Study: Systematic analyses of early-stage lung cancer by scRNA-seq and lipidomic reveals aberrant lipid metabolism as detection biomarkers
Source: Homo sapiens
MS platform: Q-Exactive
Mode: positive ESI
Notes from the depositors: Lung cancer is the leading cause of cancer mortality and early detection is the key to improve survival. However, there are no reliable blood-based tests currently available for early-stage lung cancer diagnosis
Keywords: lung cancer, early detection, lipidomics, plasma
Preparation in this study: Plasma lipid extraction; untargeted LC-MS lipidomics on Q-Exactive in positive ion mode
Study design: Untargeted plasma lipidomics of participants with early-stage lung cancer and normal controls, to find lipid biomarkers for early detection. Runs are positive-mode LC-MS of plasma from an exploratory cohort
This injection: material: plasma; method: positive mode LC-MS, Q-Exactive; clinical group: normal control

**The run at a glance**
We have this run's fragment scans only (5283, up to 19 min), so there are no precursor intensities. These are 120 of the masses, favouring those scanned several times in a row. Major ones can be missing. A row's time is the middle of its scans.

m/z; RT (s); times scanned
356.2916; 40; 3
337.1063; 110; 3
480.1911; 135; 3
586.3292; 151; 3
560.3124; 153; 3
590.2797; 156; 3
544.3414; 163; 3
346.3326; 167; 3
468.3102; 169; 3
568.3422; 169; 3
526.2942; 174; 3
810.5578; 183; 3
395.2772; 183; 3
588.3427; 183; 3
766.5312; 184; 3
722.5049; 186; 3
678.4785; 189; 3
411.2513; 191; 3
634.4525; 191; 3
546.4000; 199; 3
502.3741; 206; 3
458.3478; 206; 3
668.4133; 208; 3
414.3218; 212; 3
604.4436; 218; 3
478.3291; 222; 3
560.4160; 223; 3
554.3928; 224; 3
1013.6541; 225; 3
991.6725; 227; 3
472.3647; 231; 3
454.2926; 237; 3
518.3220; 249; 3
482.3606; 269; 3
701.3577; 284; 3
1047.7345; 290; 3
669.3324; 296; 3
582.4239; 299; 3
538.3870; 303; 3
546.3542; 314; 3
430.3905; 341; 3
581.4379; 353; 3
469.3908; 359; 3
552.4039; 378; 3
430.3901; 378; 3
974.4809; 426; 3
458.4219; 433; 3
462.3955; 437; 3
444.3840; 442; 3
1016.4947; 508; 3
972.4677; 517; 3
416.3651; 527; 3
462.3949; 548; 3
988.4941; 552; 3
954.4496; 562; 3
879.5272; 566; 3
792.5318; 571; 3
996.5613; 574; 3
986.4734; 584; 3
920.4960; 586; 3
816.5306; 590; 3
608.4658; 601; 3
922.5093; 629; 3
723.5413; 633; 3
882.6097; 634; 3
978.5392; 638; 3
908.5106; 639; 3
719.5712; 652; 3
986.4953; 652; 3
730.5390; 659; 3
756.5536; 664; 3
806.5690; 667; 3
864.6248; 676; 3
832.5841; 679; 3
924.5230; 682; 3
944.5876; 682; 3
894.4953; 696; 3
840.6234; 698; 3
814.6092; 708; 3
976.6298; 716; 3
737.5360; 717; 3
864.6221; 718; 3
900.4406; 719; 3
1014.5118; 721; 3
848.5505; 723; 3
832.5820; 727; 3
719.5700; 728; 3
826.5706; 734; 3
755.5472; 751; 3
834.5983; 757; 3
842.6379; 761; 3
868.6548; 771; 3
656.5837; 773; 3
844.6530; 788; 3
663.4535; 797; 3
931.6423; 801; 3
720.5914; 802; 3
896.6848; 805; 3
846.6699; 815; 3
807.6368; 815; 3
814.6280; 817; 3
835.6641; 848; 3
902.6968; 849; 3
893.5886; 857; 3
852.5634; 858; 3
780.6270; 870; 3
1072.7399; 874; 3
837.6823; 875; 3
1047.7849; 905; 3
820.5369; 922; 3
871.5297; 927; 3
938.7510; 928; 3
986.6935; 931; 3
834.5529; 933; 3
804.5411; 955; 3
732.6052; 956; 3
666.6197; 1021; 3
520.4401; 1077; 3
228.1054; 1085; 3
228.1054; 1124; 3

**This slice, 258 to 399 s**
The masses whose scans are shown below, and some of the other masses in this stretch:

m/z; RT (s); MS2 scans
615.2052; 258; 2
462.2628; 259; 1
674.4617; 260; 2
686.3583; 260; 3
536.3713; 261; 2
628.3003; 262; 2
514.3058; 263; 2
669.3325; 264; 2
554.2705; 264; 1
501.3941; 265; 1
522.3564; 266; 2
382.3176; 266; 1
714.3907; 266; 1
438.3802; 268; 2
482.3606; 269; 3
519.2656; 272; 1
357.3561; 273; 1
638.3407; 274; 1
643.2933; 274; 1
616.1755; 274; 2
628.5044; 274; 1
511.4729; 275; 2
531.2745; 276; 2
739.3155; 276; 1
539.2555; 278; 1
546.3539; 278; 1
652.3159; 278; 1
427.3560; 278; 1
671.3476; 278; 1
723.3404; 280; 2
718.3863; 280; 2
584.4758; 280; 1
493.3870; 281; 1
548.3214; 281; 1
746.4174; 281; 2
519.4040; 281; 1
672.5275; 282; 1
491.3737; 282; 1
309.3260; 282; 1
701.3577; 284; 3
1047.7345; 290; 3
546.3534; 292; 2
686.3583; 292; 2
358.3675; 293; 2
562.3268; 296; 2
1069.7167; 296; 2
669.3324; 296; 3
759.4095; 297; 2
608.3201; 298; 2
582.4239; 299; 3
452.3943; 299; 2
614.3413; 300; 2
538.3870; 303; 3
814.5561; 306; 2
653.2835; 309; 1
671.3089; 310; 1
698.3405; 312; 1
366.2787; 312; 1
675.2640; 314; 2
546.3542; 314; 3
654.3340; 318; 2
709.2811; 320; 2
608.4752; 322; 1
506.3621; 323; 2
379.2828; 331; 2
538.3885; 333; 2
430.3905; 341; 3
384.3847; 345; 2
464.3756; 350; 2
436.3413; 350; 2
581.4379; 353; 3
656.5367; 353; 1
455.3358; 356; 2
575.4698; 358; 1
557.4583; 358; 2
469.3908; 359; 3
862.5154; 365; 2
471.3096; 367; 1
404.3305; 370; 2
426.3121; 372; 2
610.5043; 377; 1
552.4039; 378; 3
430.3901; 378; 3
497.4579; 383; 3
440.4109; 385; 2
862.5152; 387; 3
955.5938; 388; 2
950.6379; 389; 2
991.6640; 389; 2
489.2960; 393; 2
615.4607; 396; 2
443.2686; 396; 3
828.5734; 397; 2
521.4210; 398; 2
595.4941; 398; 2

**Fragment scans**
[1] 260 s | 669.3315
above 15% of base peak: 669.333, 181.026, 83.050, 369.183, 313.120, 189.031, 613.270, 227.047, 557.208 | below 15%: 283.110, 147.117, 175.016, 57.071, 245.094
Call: C34H55O9P2+; most likely C34H54O9P2 as [M+H]+. No structure assigned. (p = 0.84).
Assigned peaks:
  57.071 C4H9+
  83.050 C5H7O+
  147.117 C11H15+
  175.016 C6H8O4P+
  181.026 C5H10O5P+
  189.031 C7H10O4P+
  227.047 C10H12O4P+
  245.094 C11H18O4P+
  283.110 C14H20O4P+
  313.120 C15H22O5P+
  369.183 C19H30O5P+
  557.208 C26H39O9P2+
  613.270 C30H47O9P2+ (C4H8 lost)
  669.333 C34H55O9P2+ precursor
Structure candidates for C34H54O9P2 [M+H]+, most likely first:
  COP(=O)(OCC1(CO)COP(=O)(Oc2ccc(C(C)(C)C)cc2C(C)(C)C)OC1)Oc1ccc(C(C)(C)C)cc1C(C)(C)C (in silico) (19%)
  none of these (81%)

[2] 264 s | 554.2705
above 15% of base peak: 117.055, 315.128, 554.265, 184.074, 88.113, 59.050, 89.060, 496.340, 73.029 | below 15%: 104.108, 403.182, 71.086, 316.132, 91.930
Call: By mass alone: 117.055 C5H9O3+, 104.108 C5H14NO+, 89.060 C4H9O2+, 88.113 C5H14N+, 73.029 C3H5O2+, 71.086 C5H11+, 59.050 C3H7O+. Often a marker: 89.060 (polyethylene glycol unit); isomers are possible. No formula scored well. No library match.

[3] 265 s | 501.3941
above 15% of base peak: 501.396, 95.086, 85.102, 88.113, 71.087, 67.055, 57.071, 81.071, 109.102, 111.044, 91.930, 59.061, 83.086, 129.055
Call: Ion formula C32H53O4+; adduct and structure open. This scan alone may not settle the call. (p = 0.95).
Assigned peaks:
  57.071 C4H9+
  67.055 C5H7+
  71.087 C5H11+
  81.071 C6H9+
  83.086 C6H11+
  85.102 C6H13+
  95.086 C7H11+
  109.102 C8H13+
  111.044 C6H7O2+
  129.055 C6H9O3+
  501.396 C32H53O4+ precursor

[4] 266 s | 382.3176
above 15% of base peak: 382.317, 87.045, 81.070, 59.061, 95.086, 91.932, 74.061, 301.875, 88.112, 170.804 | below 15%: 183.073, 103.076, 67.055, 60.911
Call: By mass alone: 95.086 C7H11+, 88.112 C5H14N+, 87.045 C4H7O2+, 81.070 C6H9+, 74.061 C3H8NO+, 67.055 C5H7+, 59.061 C2H7N2+. Candidate ion formulas, none certain: C20H40N5O2+ 0.13. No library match.

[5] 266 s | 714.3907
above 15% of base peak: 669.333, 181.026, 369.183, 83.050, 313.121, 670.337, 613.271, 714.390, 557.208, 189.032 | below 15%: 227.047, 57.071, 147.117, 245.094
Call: Mass differences fit C2H7N to 669.333. By mass alone: 57.071 C4H9+. No formula scored well. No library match.

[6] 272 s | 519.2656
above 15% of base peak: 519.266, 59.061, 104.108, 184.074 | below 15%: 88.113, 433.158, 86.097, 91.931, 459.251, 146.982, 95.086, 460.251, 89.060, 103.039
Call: By mass alone: 104.108 C5H14NO+, 103.039 C4H7O3+, 95.086 C7H11+, 89.060 C4H9O2+, 88.113 C5H14N+, 86.097 C5H12N+, 59.061 C2H7N2+. Often a marker: 104.108 (choline); isomers are possible. No formula scored well. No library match.

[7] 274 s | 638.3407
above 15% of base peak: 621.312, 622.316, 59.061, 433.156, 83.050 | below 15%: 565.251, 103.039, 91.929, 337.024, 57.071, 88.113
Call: By mass alone: 103.039 C4H7O3+, 88.113 C5H14N+, 59.061 C2H7N2+, 57.071 C4H9+. Candidate ion formulas, none certain: C30H48N5O10+ 0.24; C35H48N3O8+ 0.17; C36H46F2N3O5+ 0.10. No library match.

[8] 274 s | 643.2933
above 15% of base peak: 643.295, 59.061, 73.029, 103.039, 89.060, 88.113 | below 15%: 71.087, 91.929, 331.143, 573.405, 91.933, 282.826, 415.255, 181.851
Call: By mass alone: 103.039 C4H7O3+, 89.060 C4H9O2+, 88.113 C5H14N+, 73.029 C3H5O2+, 71.087 C5H11+, 59.061 C2H7N2+. Often a marker: 89.060 (polyethylene glycol unit); isomers are possible. No formula scored well. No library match.

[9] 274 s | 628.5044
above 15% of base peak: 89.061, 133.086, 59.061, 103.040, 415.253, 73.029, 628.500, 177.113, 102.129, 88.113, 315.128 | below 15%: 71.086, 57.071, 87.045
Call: By mass alone: 103.040 C4H7O3+, 102.129 C6H16N+, 89.061 C4H9O2+, 88.113 C5H14N+, 87.045 C4H7O2+, 73.029 C3H5O2+, 71.086 C5H11+, 59.061 C2H7N2+, 57.071 C4H9+. Often a marker: 89.061 (polyethylene glycol unit); isomers are possible. No formula scored well. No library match.

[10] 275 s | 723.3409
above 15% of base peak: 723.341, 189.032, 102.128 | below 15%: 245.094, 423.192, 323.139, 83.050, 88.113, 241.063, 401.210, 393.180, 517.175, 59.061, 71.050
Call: C35H58NaO10P2+; most likely C35H58O10P2 as [M+Na]+. No structure assigned. Another ion of the same compound would help confirm this. (p = 0.70).
Assigned peaks:
  71.050 C4H7O+
  83.050 C5H7O+
  723.341 C35H58NaO10P2+ precursor

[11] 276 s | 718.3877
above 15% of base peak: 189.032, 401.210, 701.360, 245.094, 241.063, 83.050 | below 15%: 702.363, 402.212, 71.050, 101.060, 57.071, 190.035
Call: Elutes with scan 10, and the two masses fit one molecule, C35H58O10P2, as [M+Na]+ there and [M+NH4]+ here. So this ion is probably C35H62NO10P2+.
Assigned peaks:
  57.071 C4H9+
  71.050 C4H7O+
  83.050 C5H7O+
  101.060 C5H9O2+
  189.032 C7H10O4P+
  241.063 C11H14O4P+
  245.094 C11H18O4P+
  401.210 C20H34O6P+
  701.360 C35H59O10P2+ (NH3 lost)
Structure candidates for C35H58O10P2 [M+NH4]+, most likely first:
  COP(=O)(OCC(CO)(CO)COP(=O)(OC)Oc1ccc(C(C)(C)C)cc1C(C)(C)C)Oc1ccc(C(C)(C)C)cc1C(C)(C)C (in silico) (13%)
  none of these (87%)

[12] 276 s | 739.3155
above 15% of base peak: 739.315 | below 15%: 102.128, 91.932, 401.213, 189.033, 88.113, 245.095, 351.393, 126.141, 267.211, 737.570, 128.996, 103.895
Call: Elutes with scan 10, and together they fit one molecule, C35H58O10P2, as [M+Na]+ there and [M+K]+ here. The ion is then C35H58KO10P2+.

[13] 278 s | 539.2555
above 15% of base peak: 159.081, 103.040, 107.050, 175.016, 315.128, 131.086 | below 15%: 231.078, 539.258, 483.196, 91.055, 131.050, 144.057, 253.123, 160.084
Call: By mass alone: 131.086 C10H11+, 103.040 C4H7O3+, 91.055 C7H7+. No formula scored well. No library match.

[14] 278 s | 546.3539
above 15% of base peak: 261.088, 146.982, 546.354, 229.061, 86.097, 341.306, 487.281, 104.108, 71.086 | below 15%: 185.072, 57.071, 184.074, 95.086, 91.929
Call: Probably LPC 18:0, C26H54NO7P, as [M+Na]+. (p = 0.73).
Assigned peaks:
  57.071 C4H9+
  71.086 C5H11+
  86.097 C5H12N+
  95.086 C7H11+
  104.108 C5H14NO+
  146.982 C2H5NaO4P+
  229.061 C8H15NaO4P+
  261.088 C9H19NaO5P+
  341.306 C21H41O3+
  487.281 C23H45NaO7P+ (C3H9N lost)
  546.354 C26H54NNaO7P+ precursor

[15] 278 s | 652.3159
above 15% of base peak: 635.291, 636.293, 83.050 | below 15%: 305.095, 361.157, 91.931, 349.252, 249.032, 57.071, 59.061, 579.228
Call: Mass differences fit NH3 to 635.291. Candidate ion formulas, none certain: C42H42N3O4+ 0.16. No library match.

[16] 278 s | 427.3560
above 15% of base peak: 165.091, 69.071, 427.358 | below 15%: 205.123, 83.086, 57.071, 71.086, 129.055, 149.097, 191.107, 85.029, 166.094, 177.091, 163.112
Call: Tentatively CC(C)=CCCC(C)=CCCC(C)CCCC1(C)CCc2c(C)c(O)c(C)c(C)c2O1 or a related isomer (C29H46O2, [M+H]+). (p = 0.51). Class: Prenol lipids.
Assigned peaks:
  57.071 C4H9+
  69.071 C5H9+
  71.086 C5H11+
  83.086 C6H11+
  85.029 C4H5O2+
  149.097 C10H13O+
  163.112 C11H15O+
  165.091 C10H13O2+
  177.091 C11H13O2+
  191.107 C12H15O2+
  205.123 C13H17O2+
  427.358 C29H47O2+ precursor
Structure candidates for C29H46O2 [M+H]+, most likely first:
  CC(C)=CCCC(C)=CCCC(C)CCCC1(C)CCc2c(C)c(O)c(C)c(C)c2O1 (42%)
  none of these (58%)

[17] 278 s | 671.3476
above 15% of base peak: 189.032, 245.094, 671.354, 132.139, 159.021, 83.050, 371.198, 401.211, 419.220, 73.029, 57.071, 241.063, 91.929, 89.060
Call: By mass alone: 132.139 C7H18NO+, 89.060 C4H9O2+, 73.029 C3H5O2+, 57.071 C4H9+. Often a marker: 89.060 (polyethylene glycol unit); isomers are possible. Candidate ion formulas, none certain: C41H48N2NaO5+ 0.14. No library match.

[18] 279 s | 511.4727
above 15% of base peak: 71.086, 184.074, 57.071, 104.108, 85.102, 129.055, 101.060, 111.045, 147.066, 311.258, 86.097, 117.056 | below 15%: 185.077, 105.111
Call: By mass alone: 117.056 C5H9O3+, 104.108 C5H14NO+, 86.097 C5H12N+, 85.102 C6H13+, 71.086 C5H11+, 57.071 C4H9+. Often a marker: 104.108 (choline); isomers are possible. No formula scored well. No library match.

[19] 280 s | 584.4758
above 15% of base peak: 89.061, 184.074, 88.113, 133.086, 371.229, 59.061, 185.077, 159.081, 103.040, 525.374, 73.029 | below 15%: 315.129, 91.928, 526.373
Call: By mass alone: 103.040 C4H7O3+, 89.061 C4H9O2+, 88.113 C5H14N+, 73.029 C3H5O2+, 59.061 C2H7N2+. Often a marker: 89.061 (polyethylene glycol unit); isomers are possible. No formula scored well. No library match.

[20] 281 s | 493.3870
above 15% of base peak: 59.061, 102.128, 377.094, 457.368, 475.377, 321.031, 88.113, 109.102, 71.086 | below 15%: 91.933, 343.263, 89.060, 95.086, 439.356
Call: Tentative composition C30H53O5+. The call may need more than this one scan. Some main peaks are unassigned, so the spectrum may be mixed.

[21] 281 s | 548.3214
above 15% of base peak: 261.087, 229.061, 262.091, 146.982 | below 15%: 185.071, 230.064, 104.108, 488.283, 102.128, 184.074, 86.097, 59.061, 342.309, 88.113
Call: By mass alone: 104.108 C5H14NO+, 102.128 C6H16N+, 86.097 C5H12N+, 59.061 C2H7N2+. No formula scored well. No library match.

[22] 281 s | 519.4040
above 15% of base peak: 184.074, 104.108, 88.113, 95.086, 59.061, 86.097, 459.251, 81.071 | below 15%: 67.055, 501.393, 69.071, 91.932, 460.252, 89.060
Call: By mass alone: 104.108 C5H14NO+, 95.086 C7H11+, 89.060 C4H9O2+, 88.113 C5H14N+, 86.097 C5H12N+, 81.071 C6H9+, 69.071 C5H9+, 67.055 C5H7+, 59.061 C2H7N2+. Often a marker: 104.108 (choline); isomers are possible. No formula scored well. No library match.

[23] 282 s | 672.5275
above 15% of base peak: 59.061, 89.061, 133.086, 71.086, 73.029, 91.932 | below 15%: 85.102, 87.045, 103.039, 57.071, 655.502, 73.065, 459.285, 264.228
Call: Tentative composition C34H74NO11+. This scan alone may not settle the call. (p = 0.72).
Assigned peaks:
  57.071 C4H9+
  71.086 C5H11+
  73.029 C3H5O2+
  73.065 C4H9O+
  85.102 C6H13+
  87.045 C4H7O2+
  89.061 C4H9O2+
  103.039 C4H7O3+
  133.086 C6H13O3+
  459.285 C20H43O11+
  655.502 C34H71O11+ (NH3 lost)
Structure candidates for C34H70O11 [M+NH4]+, most likely first:
  CCCCCCCCCCCCCCOCCOCCOCCOCCOCCOCCOCCOCCOCCOCCO (25%)
  CCCCCCCCOCCOCCOCCOCCOCCOCCOCCOCCOCCOCCOCCCCCC (9%)
  none of these (66%)

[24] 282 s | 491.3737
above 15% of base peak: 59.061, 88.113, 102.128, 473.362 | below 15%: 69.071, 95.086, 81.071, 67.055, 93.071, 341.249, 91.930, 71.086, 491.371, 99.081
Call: By mass alone: 102.128 C6H16N+, 95.086 C7H11+, 93.071 C7H9+, 88.113 C5H14N+, 81.071 C6H9+, 69.071 C5H9+, 67.055 C5H7+, 59.061 C2H7N2+. No formula scored well. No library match.

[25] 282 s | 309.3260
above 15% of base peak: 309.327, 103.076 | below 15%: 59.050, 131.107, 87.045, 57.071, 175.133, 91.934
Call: By mass alone: 87.045 C4H7O2+, 59.050 C3H7O+, 57.071 C4H9+. No formula scored well. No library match.

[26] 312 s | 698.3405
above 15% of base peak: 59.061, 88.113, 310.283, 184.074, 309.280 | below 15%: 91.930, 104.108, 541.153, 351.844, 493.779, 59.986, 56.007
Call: Level 4: C37H41F2N9O3 | [M+H]+.
Assigned peaks:
  59.061 C2H7N2+
  88.113 C5H14N+
  104.108 C5H14NO+
  541.153 C27H19F2N8O3+

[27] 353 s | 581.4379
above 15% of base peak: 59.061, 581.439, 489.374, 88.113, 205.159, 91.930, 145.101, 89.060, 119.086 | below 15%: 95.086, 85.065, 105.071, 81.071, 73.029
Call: Tentative composition C41H57O2+. This scan alone may not settle the call.

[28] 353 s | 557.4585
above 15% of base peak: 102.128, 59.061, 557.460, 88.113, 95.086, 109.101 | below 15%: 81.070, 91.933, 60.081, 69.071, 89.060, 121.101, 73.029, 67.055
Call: By mass alone: 102.128 C6H16N+, 95.086 C7H11+, 88.113 C5H14N+, 81.070 C6H9+, 60.081 C3H10N+, 59.061 C2H7N2+. No formula scored well. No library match.

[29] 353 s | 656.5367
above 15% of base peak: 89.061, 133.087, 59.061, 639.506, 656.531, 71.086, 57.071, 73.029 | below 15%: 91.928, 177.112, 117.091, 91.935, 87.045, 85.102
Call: By mass alone: 89.061 C4H9O2+, 87.045 C4H7O2+, 85.102 C6H13+, 73.029 C3H5O2+, 71.086 C5H11+, 59.061 C2H7N2+, 57.071 C4H9+. Often a marker: 89.061 (polyethylene glycol unit); isomers are possible. No formula scored well. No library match.

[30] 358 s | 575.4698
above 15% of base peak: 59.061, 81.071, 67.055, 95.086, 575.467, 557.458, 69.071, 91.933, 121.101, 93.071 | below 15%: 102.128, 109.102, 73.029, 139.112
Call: Tentative composition C36H63O5+. The call may need more than this one scan. (p = 0.57).
Assigned peaks:
  67.055 C5H7+
  69.071 C5H9+
  73.029 C3H5O2+
  81.071 C6H9+
  93.071 C7H9+
  95.086 C7H11+
  109.102 C8H13+
  121.101 C9H13+
  139.112 C9H15O+
  557.458 C36H61O4+ (H2O lost)
  575.467 C36H63O5+ precursor

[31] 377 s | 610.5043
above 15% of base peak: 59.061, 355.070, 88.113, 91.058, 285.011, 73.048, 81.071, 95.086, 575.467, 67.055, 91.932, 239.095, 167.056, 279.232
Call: Ion formula C36H68NO6+; adduct and structure open.

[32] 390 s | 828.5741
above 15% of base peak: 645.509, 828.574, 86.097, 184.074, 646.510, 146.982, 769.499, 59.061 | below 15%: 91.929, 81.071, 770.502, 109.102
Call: A weak lead: PC 35:1;O2, C43H84NO10P, [M+Na]+. (p = 0.58).
Assigned peaks:
  81.071 C6H9+
  86.097 C5H12N+
  109.102 C8H13+
  146.982 C2H5NaO4P+
  769.499 C40H75NaO10P+ (C3H9N lost)
  828.574 C43H84NNaO10P+ precursor

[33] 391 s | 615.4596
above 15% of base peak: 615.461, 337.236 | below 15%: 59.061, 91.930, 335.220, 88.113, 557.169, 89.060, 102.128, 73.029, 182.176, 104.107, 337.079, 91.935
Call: Tentative composition C36H64NaO6+. This scan alone may not settle the call. (p = 0.70).
Assigned peaks:
  73.029 C3H5O2+
  335.220 C18H32NaO4+
  337.236 C18H34NaO4+
  615.461 C36H64NaO6+ precursor

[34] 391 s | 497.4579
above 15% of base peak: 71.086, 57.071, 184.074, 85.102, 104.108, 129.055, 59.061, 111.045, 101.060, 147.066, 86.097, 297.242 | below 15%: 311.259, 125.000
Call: By mass alone: 104.108 C5H14NO+, 86.097 C5H12N+, 85.102 C6H13+, 71.086 C5H11+, 59.061 C2H7N2+, 57.071 C4H9+. Often a marker: 104.108 (choline); isomers are possible. No formula scored well. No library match.

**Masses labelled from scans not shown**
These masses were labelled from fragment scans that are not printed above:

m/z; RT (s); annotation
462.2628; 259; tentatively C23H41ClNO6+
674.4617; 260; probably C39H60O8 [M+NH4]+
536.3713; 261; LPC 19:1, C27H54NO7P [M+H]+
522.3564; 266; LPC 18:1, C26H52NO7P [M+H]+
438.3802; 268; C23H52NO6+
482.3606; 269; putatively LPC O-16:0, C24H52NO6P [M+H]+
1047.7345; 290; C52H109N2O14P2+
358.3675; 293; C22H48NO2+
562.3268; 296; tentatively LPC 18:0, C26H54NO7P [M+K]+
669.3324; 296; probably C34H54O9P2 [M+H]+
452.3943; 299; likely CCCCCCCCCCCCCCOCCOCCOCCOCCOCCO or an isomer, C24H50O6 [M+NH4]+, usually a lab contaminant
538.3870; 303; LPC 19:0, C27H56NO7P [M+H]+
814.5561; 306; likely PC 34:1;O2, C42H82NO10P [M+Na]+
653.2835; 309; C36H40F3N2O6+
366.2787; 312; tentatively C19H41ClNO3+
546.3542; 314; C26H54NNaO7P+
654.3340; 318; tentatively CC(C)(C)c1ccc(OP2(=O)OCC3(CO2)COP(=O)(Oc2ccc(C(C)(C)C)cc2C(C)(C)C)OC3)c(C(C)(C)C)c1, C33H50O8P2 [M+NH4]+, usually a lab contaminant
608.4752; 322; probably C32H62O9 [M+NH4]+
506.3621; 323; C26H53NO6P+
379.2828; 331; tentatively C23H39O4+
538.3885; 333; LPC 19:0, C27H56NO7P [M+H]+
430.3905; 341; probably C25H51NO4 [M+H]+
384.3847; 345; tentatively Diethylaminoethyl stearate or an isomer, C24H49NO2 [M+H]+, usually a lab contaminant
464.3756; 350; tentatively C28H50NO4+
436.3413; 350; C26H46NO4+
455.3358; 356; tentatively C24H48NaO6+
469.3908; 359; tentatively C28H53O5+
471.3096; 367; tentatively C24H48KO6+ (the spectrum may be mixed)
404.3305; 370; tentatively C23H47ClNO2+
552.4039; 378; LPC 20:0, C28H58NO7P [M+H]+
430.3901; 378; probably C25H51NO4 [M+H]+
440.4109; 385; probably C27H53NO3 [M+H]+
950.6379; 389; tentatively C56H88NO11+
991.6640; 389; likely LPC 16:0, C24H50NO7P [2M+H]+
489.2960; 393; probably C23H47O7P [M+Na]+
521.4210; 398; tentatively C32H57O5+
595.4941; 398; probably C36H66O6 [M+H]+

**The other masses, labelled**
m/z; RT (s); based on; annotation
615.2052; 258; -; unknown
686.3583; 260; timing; probably [M+NH4]+ of the molecule that gives 669.3325 (C34H54O9P2)
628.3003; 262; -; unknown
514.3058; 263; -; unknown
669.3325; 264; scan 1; probably C34H54O9P2 [M+H]+
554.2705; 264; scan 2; unknown
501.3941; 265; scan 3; probably C32H53O4+
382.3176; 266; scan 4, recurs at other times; unknown (perhaps background, or a peak's tail)
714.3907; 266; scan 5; unknown
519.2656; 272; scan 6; unknown
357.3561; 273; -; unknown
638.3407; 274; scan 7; unknown
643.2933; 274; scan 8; unknown
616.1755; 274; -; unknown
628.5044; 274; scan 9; unknown
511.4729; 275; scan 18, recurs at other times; unknown (perhaps background, or a peak's tail)
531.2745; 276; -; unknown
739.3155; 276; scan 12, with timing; probably [M+K]+ of the molecule that gives 718.3863 (C35H58O10P2)
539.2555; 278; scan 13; unknown
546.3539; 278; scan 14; likely LPC 18:0, C26H54NO7P [M+Na]+
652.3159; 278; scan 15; unknown
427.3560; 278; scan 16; tentatively CC(C)=CCCC(C)=CCCC(C)CCCC1(C)CCc2c(C)c(O)c(C)c(C)c2O1 or an isomer, C29H46O2 [M+H]+
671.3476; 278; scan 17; unknown
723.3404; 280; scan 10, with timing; probably [M+Na]+ of the molecule that gives 718.3863 (C35H58O10P2)
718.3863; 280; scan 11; probably C35H58O10P2 [M+NH4]+
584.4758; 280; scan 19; unknown
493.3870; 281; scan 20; tentatively C30H53O5+ (the spectrum may be mixed)
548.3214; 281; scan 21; unknown
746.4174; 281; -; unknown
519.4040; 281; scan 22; unknown
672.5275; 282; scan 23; tentatively C34H74NO11+
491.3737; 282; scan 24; unknown
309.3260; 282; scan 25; unknown
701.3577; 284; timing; probably [M+H]+ of the molecule that gives 718.3863 (C35H58O10P2)
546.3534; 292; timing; probably [M+Na]+ of the molecule that gives 562.3268 (tentatively LPC 18:0)
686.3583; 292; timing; probably [M+NH4]+ of the molecule that gives 669.3324 (C34H54O9P2)
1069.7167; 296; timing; probably [2M+Na]+ of the molecule that gives 562.3268 (tentatively LPC 18:0)
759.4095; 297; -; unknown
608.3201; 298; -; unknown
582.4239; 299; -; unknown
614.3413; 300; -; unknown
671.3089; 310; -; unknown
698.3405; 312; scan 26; probably C37H41F2N9O3 [M+H]+
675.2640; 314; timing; probably [M+K]+ of the molecule that gives 654.3340 (C33H50O8P2), usually a lab contaminant
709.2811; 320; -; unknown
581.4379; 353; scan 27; tentatively C41H57O2+
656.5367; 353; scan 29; unknown
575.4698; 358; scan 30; tentatively C36H63O5+
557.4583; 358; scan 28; unknown
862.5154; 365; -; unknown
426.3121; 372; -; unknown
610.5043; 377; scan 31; probably C36H68NO6+
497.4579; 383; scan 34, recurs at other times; unknown (perhaps background, or a peak's tail)
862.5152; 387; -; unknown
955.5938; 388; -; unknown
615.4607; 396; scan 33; tentatively C36H64NaO6+
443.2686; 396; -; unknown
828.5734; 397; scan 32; tentatively PC 35:1;O2, C43H84NO10P [M+Na]+

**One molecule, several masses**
- At 264 s, 2 masses probably come from one molecule, C34H54O9P2: 669.3325 [M+H]+ and 686.3583 [M+NH4]+.
- At 280 s, 4 masses probably come from one molecule, C35H58O10P2: 718.3863 [M+NH4]+, 701.3577 [M+H]+, 723.3404 [M+Na]+ and 739.3155 [M+K]+.
- At 296 s, 3 masses probably come from one molecule, tentatively LPC 18:0 (C26H54NO7P): 562.3268 [M+K]+, 546.3534 [M+Na]+ and 1069.7167 [2M+Na]+.
- At 296 s, 2 masses probably come from one molecule, C34H54O9P2: 669.3324 [M+H]+ and 686.3583 [M+NH4]+.
- At 318 s, 2 masses probably come from one molecule, tentatively CC(C)(C)c1ccc(OP2(=O)OCC3(CO2)COP(=O)(Oc2ccc(C(C)(C)C)cc2C(C)(C)C)OC3)c(C(C)(C)C)c1 (C33H50O8P2), usually a lab contaminant: 654.3340 [M+NH4]+ and 675.2640 [M+K]+.